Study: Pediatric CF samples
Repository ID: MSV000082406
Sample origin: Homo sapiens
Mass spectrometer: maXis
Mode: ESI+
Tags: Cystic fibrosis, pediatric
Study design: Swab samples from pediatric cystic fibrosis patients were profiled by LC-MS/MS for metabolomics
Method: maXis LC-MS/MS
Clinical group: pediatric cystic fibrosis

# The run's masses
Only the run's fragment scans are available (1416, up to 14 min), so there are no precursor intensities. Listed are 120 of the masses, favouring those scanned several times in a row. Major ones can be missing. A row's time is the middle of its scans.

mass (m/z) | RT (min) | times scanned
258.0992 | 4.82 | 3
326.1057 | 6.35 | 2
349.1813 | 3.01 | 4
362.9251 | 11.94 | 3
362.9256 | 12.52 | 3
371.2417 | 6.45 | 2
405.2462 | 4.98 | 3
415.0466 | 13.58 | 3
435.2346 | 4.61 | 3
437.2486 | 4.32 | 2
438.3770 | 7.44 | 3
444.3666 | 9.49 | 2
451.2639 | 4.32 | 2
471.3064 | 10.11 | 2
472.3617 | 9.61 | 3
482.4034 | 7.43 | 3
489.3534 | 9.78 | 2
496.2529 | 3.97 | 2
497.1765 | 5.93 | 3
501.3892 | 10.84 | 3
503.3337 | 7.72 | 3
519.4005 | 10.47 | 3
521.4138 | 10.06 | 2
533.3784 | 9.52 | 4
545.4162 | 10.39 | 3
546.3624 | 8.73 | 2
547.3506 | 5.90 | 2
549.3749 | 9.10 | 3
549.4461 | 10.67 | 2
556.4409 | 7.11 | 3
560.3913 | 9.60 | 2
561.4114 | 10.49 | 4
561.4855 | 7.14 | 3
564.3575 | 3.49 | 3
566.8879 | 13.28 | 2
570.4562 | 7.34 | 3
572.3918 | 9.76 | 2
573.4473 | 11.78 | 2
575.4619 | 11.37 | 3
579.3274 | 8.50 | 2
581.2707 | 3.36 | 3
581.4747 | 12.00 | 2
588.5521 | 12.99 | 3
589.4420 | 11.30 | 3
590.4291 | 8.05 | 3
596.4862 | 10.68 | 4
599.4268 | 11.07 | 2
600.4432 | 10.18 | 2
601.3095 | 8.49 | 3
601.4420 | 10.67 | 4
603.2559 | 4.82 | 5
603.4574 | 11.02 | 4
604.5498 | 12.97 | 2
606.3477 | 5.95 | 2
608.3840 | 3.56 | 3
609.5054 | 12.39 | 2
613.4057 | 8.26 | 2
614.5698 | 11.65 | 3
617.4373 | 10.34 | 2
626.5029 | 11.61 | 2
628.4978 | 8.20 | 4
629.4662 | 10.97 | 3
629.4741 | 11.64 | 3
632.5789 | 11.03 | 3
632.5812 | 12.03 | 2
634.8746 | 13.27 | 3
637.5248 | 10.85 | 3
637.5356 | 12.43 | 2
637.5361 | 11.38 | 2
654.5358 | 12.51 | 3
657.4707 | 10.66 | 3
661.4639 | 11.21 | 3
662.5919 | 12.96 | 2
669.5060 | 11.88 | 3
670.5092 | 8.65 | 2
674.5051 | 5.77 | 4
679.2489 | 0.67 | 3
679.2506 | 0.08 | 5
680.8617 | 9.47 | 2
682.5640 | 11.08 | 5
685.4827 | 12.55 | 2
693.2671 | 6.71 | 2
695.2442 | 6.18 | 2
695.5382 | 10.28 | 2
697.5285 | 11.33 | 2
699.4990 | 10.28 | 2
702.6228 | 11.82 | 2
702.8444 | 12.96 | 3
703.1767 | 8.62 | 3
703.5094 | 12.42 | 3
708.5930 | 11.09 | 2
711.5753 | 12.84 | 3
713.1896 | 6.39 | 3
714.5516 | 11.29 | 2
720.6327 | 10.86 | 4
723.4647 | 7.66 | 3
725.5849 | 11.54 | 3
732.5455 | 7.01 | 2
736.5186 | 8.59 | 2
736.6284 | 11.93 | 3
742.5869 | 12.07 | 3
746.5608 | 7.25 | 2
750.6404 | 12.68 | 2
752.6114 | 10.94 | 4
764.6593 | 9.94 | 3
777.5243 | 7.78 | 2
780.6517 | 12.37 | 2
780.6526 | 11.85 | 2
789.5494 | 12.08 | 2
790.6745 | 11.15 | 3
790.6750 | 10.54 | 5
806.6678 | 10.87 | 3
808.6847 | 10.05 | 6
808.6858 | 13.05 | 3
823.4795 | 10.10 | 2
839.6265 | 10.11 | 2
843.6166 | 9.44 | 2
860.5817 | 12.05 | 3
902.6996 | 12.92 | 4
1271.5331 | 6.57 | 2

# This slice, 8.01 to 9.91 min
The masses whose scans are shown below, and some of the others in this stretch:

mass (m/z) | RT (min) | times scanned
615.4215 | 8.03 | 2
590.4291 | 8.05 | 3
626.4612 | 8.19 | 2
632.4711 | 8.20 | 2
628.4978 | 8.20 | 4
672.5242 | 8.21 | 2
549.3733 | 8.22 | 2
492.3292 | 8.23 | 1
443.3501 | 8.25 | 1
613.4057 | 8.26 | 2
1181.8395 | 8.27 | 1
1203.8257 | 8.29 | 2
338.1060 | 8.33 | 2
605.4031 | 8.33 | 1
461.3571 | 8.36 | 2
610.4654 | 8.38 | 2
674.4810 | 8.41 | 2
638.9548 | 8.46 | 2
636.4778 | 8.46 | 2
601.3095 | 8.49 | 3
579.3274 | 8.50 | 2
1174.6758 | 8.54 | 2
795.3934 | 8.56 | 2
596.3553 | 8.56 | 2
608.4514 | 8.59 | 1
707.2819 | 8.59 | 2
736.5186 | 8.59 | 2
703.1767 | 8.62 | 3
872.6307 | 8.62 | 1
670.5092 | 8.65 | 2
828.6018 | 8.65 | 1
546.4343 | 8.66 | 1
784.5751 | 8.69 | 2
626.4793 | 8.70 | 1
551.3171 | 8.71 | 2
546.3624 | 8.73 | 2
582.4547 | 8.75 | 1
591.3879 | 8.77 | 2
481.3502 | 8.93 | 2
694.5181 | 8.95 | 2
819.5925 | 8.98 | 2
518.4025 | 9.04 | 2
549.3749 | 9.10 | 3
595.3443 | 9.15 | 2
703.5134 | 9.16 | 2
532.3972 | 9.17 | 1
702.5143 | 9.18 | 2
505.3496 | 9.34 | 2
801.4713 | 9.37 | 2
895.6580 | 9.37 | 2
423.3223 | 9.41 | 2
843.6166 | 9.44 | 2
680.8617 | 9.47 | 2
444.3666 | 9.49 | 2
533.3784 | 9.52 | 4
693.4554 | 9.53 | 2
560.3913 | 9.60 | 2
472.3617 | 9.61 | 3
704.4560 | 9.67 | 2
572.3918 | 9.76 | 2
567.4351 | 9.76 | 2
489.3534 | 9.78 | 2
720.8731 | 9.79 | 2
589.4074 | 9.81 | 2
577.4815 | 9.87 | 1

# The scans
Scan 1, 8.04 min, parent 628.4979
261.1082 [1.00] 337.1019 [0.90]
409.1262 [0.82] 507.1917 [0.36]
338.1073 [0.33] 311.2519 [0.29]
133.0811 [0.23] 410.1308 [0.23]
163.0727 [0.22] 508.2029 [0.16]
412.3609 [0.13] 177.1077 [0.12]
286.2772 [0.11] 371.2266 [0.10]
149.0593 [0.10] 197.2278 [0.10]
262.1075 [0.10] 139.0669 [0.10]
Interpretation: Ion formula probably C32H70NO10+. A better scan would help confirm this. Some main peaks are unassigned, so the spectrum may be mixed.

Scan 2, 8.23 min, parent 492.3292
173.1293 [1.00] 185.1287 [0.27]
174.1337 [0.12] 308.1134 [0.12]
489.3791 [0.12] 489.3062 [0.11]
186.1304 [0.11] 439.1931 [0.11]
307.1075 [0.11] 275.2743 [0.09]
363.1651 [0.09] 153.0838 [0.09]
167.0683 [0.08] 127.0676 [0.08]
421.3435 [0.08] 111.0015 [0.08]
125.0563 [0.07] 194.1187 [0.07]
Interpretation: Ion formula probably C28H46NO6+. Some main peaks are unassigned, so the spectrum may be mixed.

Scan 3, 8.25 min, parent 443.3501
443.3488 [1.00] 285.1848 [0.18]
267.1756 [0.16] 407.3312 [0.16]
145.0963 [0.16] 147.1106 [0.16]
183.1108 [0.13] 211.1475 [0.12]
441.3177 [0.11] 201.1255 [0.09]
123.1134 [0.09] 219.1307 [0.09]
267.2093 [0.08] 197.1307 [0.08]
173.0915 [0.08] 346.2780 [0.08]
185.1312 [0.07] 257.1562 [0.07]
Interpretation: Ion formula C29H47O3+; adduct and structure open.

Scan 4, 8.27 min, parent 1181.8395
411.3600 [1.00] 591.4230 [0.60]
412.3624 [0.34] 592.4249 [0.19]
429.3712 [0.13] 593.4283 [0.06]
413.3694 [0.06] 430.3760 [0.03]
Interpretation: Ion formula C70H117O14+; adduct and structure open. Confidence 0.92.

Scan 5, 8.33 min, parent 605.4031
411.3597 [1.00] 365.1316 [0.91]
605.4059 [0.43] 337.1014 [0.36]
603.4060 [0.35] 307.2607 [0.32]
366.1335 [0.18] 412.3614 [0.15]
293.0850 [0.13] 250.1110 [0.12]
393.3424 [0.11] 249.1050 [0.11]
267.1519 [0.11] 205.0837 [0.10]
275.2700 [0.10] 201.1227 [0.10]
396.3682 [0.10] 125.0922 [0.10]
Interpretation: Ion formula probably C35H57O8+. A better scan would help confirm this.

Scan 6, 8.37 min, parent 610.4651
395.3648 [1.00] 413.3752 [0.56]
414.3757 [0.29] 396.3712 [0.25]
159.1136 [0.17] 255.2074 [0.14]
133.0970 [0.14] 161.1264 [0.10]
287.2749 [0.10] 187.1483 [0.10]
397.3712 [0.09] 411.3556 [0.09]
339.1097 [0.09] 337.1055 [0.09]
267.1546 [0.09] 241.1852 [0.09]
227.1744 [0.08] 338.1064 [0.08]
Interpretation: Likely formula C35H60O7 ([M+NH4]+, ion C35H64NO7+). Some main peaks are unassigned, so the spectrum may be mixed.

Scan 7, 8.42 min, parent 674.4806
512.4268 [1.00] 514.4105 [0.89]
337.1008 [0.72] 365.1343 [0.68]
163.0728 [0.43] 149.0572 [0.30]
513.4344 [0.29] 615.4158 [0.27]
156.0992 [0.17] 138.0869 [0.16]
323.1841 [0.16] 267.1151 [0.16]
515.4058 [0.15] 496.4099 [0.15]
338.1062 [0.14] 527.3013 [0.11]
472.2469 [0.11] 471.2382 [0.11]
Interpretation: Ion formula probably C36H68NO10+. A better scan would help confirm this.

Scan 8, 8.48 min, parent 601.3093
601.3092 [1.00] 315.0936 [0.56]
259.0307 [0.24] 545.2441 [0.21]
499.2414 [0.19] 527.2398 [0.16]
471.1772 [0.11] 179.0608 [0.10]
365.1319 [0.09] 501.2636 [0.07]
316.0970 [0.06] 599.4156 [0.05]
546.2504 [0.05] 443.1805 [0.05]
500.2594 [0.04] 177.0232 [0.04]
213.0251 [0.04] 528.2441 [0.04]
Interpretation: Likely formula C28H51O10P ([M+Na]+, ion C28H51NaO10P+).

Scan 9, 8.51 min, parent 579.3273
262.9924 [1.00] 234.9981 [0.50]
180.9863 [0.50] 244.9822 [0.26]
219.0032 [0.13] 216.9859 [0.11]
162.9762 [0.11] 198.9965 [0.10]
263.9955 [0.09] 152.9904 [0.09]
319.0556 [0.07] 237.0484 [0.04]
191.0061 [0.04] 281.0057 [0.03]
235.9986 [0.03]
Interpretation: Elutes with scan 8, and together they fit one molecule, C28H51O10P, as [M+Na]+ there and [M+H]+ here. That would make the ion C28H52O10P+.

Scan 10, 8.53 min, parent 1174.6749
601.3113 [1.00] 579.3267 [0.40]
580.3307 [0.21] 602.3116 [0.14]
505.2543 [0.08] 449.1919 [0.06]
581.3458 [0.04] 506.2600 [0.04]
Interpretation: Elutes with scan 8, and the two masses fit one molecule, C28H51O10P, as [M+Na]+ there and [2M+NH4]+ here. The ion is then C56H106NO20P2+.

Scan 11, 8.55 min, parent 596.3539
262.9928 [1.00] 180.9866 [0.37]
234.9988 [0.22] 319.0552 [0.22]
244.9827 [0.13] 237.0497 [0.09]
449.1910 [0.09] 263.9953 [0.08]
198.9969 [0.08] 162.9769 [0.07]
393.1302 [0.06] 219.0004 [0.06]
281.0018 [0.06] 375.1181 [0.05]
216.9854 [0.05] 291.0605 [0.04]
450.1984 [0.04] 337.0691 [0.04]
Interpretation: Appears at about the same time as scan 8, and the two masses fit one molecule, C28H51O10P, as [M+Na]+ there and [M+NH4]+ here. So this ion is probably C28H55NO10P+.

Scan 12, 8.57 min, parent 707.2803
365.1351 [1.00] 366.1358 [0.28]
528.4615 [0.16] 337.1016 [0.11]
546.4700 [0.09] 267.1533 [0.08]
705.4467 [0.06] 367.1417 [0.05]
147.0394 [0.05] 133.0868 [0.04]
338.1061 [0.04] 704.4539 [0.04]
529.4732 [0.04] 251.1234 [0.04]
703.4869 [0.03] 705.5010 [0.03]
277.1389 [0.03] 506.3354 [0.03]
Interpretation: Ion formula probably C40H44NaO10+. Confidence 0.63.

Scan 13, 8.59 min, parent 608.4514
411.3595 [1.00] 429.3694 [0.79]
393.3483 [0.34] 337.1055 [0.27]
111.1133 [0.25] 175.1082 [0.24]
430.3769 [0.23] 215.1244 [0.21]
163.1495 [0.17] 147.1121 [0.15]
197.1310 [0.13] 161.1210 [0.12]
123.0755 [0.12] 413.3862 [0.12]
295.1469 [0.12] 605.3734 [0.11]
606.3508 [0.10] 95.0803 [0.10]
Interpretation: Likely formula C35H58O7 ([M+NH4]+, ion C35H62NO7+).

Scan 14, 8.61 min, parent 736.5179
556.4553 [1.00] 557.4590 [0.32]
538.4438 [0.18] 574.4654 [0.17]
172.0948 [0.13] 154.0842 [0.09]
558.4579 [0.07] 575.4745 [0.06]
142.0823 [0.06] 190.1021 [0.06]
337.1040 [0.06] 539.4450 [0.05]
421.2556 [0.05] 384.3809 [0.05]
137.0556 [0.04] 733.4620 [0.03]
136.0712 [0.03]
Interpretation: Likely formula C38H73NO12 ([M+H]+, ion C38H74NO12+). Confidence 0.80.
Structure candidates for C38H73NO12 [M+H]+, most likely first:
  CCCCCCCCCCCCCCCCCCCCCCC(O)C(=O)NC(COC1OC(CO)C(O)C(O)C1O)C(O)C(O)CCCC(=O)O (in silico): 13%
  something else: 87%

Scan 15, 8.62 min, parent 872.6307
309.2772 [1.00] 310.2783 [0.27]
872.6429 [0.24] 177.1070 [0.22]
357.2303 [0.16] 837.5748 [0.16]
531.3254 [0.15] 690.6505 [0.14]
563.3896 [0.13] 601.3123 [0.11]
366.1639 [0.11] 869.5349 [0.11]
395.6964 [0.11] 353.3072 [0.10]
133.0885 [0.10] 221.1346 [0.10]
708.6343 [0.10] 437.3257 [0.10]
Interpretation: Likely formula C44H86O15 ([M+NH4]+, ion C44H90NO15+). A better scan would help confirm this. Confidence 0.75.
Structure candidates for C44H86O15 [M+NH4]+, most likely first:
  CCCCCCCCC=CCCCCCCCC(=O)OCCOCCOCCOCCOCCOCCOCCOCCOCCOCCOCCOCCOCCO (in silico): 14%
  something else: 86%

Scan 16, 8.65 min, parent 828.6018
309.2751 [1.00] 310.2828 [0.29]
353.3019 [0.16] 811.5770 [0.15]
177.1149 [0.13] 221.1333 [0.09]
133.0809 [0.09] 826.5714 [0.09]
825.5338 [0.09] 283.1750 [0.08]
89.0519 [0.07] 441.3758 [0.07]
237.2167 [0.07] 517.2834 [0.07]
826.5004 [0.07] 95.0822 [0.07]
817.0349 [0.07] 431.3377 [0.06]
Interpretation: Ion formula C42H86NO14+; adduct and structure open. A better scan would help confirm this. Some main peaks are unassigned, so the spectrum may be mixed.

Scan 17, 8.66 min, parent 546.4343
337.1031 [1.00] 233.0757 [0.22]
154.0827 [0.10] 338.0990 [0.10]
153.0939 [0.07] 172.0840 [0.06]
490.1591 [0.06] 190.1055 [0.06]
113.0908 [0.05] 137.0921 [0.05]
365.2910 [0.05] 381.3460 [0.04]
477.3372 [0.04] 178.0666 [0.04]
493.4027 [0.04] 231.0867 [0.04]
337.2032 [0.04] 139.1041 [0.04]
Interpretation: Ion formula probably C30H60NO7+. A better scan would help confirm this. Some main peaks are unassigned, so the spectrum may be mixed.

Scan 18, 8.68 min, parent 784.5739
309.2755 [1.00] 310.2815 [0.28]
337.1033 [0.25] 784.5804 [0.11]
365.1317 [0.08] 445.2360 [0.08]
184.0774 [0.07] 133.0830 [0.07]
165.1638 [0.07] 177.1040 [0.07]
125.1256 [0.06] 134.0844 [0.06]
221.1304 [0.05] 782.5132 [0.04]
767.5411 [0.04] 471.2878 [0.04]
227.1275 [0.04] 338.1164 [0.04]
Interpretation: Ion formula probably C40H82NO13+. A better scan would help confirm this. Some main peaks are unassigned, so the spectrum may be mixed.

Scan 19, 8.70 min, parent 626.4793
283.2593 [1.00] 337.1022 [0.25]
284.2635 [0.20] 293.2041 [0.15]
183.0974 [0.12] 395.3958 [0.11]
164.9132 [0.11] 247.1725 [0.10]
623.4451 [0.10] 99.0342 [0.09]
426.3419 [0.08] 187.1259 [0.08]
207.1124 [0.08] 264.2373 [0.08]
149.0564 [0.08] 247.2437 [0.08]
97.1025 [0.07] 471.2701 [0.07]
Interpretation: Ion formula probably C32H68NO10+. A better scan would help confirm this. Some main peaks are unassigned, so the spectrum may be mixed.

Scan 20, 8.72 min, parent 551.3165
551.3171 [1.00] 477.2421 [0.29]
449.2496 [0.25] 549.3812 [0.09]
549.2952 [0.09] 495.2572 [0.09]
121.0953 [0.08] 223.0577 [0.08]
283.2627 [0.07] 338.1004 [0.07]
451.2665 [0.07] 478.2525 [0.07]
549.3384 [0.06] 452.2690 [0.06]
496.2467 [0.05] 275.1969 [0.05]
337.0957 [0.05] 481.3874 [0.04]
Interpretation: Ion formula probably C28H48NaO9+. This ion alone may not settle the call.

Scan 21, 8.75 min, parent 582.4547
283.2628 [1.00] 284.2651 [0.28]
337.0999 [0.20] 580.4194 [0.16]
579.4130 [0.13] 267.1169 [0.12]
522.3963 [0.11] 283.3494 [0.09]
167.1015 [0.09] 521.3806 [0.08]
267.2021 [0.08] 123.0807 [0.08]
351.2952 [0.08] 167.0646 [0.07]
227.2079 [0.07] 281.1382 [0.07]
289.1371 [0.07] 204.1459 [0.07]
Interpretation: By mass alone: 123.0807 C8H11O+.

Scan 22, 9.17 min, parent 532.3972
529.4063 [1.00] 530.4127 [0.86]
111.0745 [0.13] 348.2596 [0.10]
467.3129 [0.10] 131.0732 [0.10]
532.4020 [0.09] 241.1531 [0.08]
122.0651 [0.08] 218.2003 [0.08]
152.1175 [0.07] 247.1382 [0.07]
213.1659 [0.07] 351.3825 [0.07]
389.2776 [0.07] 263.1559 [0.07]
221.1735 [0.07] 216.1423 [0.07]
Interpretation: Ion formula probably C32H54NO5+. Some main peaks are unassigned, so the spectrum may be mixed.

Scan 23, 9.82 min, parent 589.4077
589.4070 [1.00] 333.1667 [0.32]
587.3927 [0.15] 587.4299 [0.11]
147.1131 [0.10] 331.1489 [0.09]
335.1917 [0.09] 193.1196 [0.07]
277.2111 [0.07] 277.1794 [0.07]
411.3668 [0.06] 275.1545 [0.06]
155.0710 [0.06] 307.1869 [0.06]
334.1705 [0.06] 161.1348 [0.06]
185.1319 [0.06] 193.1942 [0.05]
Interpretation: Ion formula probably C35H57O7+. A better scan would help confirm this.

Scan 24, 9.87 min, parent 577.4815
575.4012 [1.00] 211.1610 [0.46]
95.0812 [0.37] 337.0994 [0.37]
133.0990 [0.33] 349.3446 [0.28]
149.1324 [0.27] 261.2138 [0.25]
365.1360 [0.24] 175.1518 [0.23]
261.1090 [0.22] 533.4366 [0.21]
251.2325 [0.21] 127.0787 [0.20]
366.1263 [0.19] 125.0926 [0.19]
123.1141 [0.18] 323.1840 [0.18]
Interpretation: Ion formula probably C36H65O5+. Some main peaks are unassigned, so the spectrum may be mixed.

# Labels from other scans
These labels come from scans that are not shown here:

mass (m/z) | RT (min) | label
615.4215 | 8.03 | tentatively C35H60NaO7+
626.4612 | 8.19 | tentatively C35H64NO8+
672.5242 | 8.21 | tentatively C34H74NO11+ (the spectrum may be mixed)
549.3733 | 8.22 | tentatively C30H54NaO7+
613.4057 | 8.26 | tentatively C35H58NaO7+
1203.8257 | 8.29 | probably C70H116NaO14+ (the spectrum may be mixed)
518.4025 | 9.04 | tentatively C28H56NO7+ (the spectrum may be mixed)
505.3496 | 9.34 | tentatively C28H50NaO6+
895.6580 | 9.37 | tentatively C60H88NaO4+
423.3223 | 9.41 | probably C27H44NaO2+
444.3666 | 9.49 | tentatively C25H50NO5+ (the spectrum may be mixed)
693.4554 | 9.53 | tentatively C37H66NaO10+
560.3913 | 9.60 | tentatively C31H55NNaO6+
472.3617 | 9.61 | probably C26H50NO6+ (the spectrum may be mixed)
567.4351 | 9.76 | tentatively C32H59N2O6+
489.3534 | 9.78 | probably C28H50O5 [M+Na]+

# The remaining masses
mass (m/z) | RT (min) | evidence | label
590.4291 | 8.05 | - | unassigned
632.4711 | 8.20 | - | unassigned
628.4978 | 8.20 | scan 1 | tentatively C32H70NO10+ (the spectrum may be mixed)
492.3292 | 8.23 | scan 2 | tentatively C28H46NO6+ (the spectrum may be mixed)
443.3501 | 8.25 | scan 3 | probably C29H47O3+
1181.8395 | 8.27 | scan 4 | C70H117O14+
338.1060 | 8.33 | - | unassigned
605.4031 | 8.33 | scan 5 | tentatively C35H57O8+
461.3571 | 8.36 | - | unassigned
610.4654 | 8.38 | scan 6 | probably C35H60O7 [M+NH4]+ (the spectrum may be mixed)
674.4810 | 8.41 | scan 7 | tentatively C36H68NO10+
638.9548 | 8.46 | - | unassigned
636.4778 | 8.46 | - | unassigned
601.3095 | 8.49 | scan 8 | probably C28H51O10P [M+Na]+
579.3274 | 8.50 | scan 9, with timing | probably [M+H]+ of the molecule that gives 601.3095 (C28H51O10P)
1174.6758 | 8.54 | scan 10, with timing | probably [2M+NH4]+ of the molecule that gives 601.3095 (C28H51O10P)
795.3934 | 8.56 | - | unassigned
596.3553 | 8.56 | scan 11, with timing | probably [M+NH4]+ of the molecule that gives 601.3095 (C28H51O10P)
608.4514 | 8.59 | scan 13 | probably C35H58O7 [M+NH4]+
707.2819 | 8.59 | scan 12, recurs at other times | tentatively C40H44NaO10+ (perhaps background, or a peak's tail)
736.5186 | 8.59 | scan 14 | probably C38H73NO12 [M+H]+
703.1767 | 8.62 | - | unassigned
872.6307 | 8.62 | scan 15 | probably C44H86O15 [M+NH4]+
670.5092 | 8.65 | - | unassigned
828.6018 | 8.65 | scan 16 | probably C42H86NO14+ (the spectrum may be mixed)
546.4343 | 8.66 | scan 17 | tentatively C30H60NO7+ (the spectrum may be mixed)
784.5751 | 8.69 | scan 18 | tentatively C40H82NO13+ (the spectrum may be mixed)
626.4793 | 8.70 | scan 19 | tentatively C32H68NO10+ (the spectrum may be mixed)
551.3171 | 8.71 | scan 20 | tentatively C28H48NaO9+
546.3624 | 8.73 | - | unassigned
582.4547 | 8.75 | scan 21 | unassigned
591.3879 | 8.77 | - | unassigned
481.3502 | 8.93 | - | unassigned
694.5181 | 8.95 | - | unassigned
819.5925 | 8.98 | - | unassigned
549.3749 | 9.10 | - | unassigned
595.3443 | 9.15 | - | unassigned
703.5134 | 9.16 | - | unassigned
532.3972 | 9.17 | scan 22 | tentatively C32H54NO5+ (the spectrum may be mixed)
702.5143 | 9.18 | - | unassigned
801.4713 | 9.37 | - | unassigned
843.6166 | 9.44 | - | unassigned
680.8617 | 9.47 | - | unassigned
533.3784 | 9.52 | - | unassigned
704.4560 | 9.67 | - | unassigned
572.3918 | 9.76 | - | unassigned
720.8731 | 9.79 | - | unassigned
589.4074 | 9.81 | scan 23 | tentatively C35H57O7+
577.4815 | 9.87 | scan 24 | tentatively C36H65O5+ (the spectrum may be mixed)

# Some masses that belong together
- At 8.49 min, 4 masses probably come from one molecule, C28H51O10P: 601.3095 [M+Na]+, 579.3274 [M+H]+, 596.3553 [M+NH4]+ and 1174.6758 [2M+NH4]+.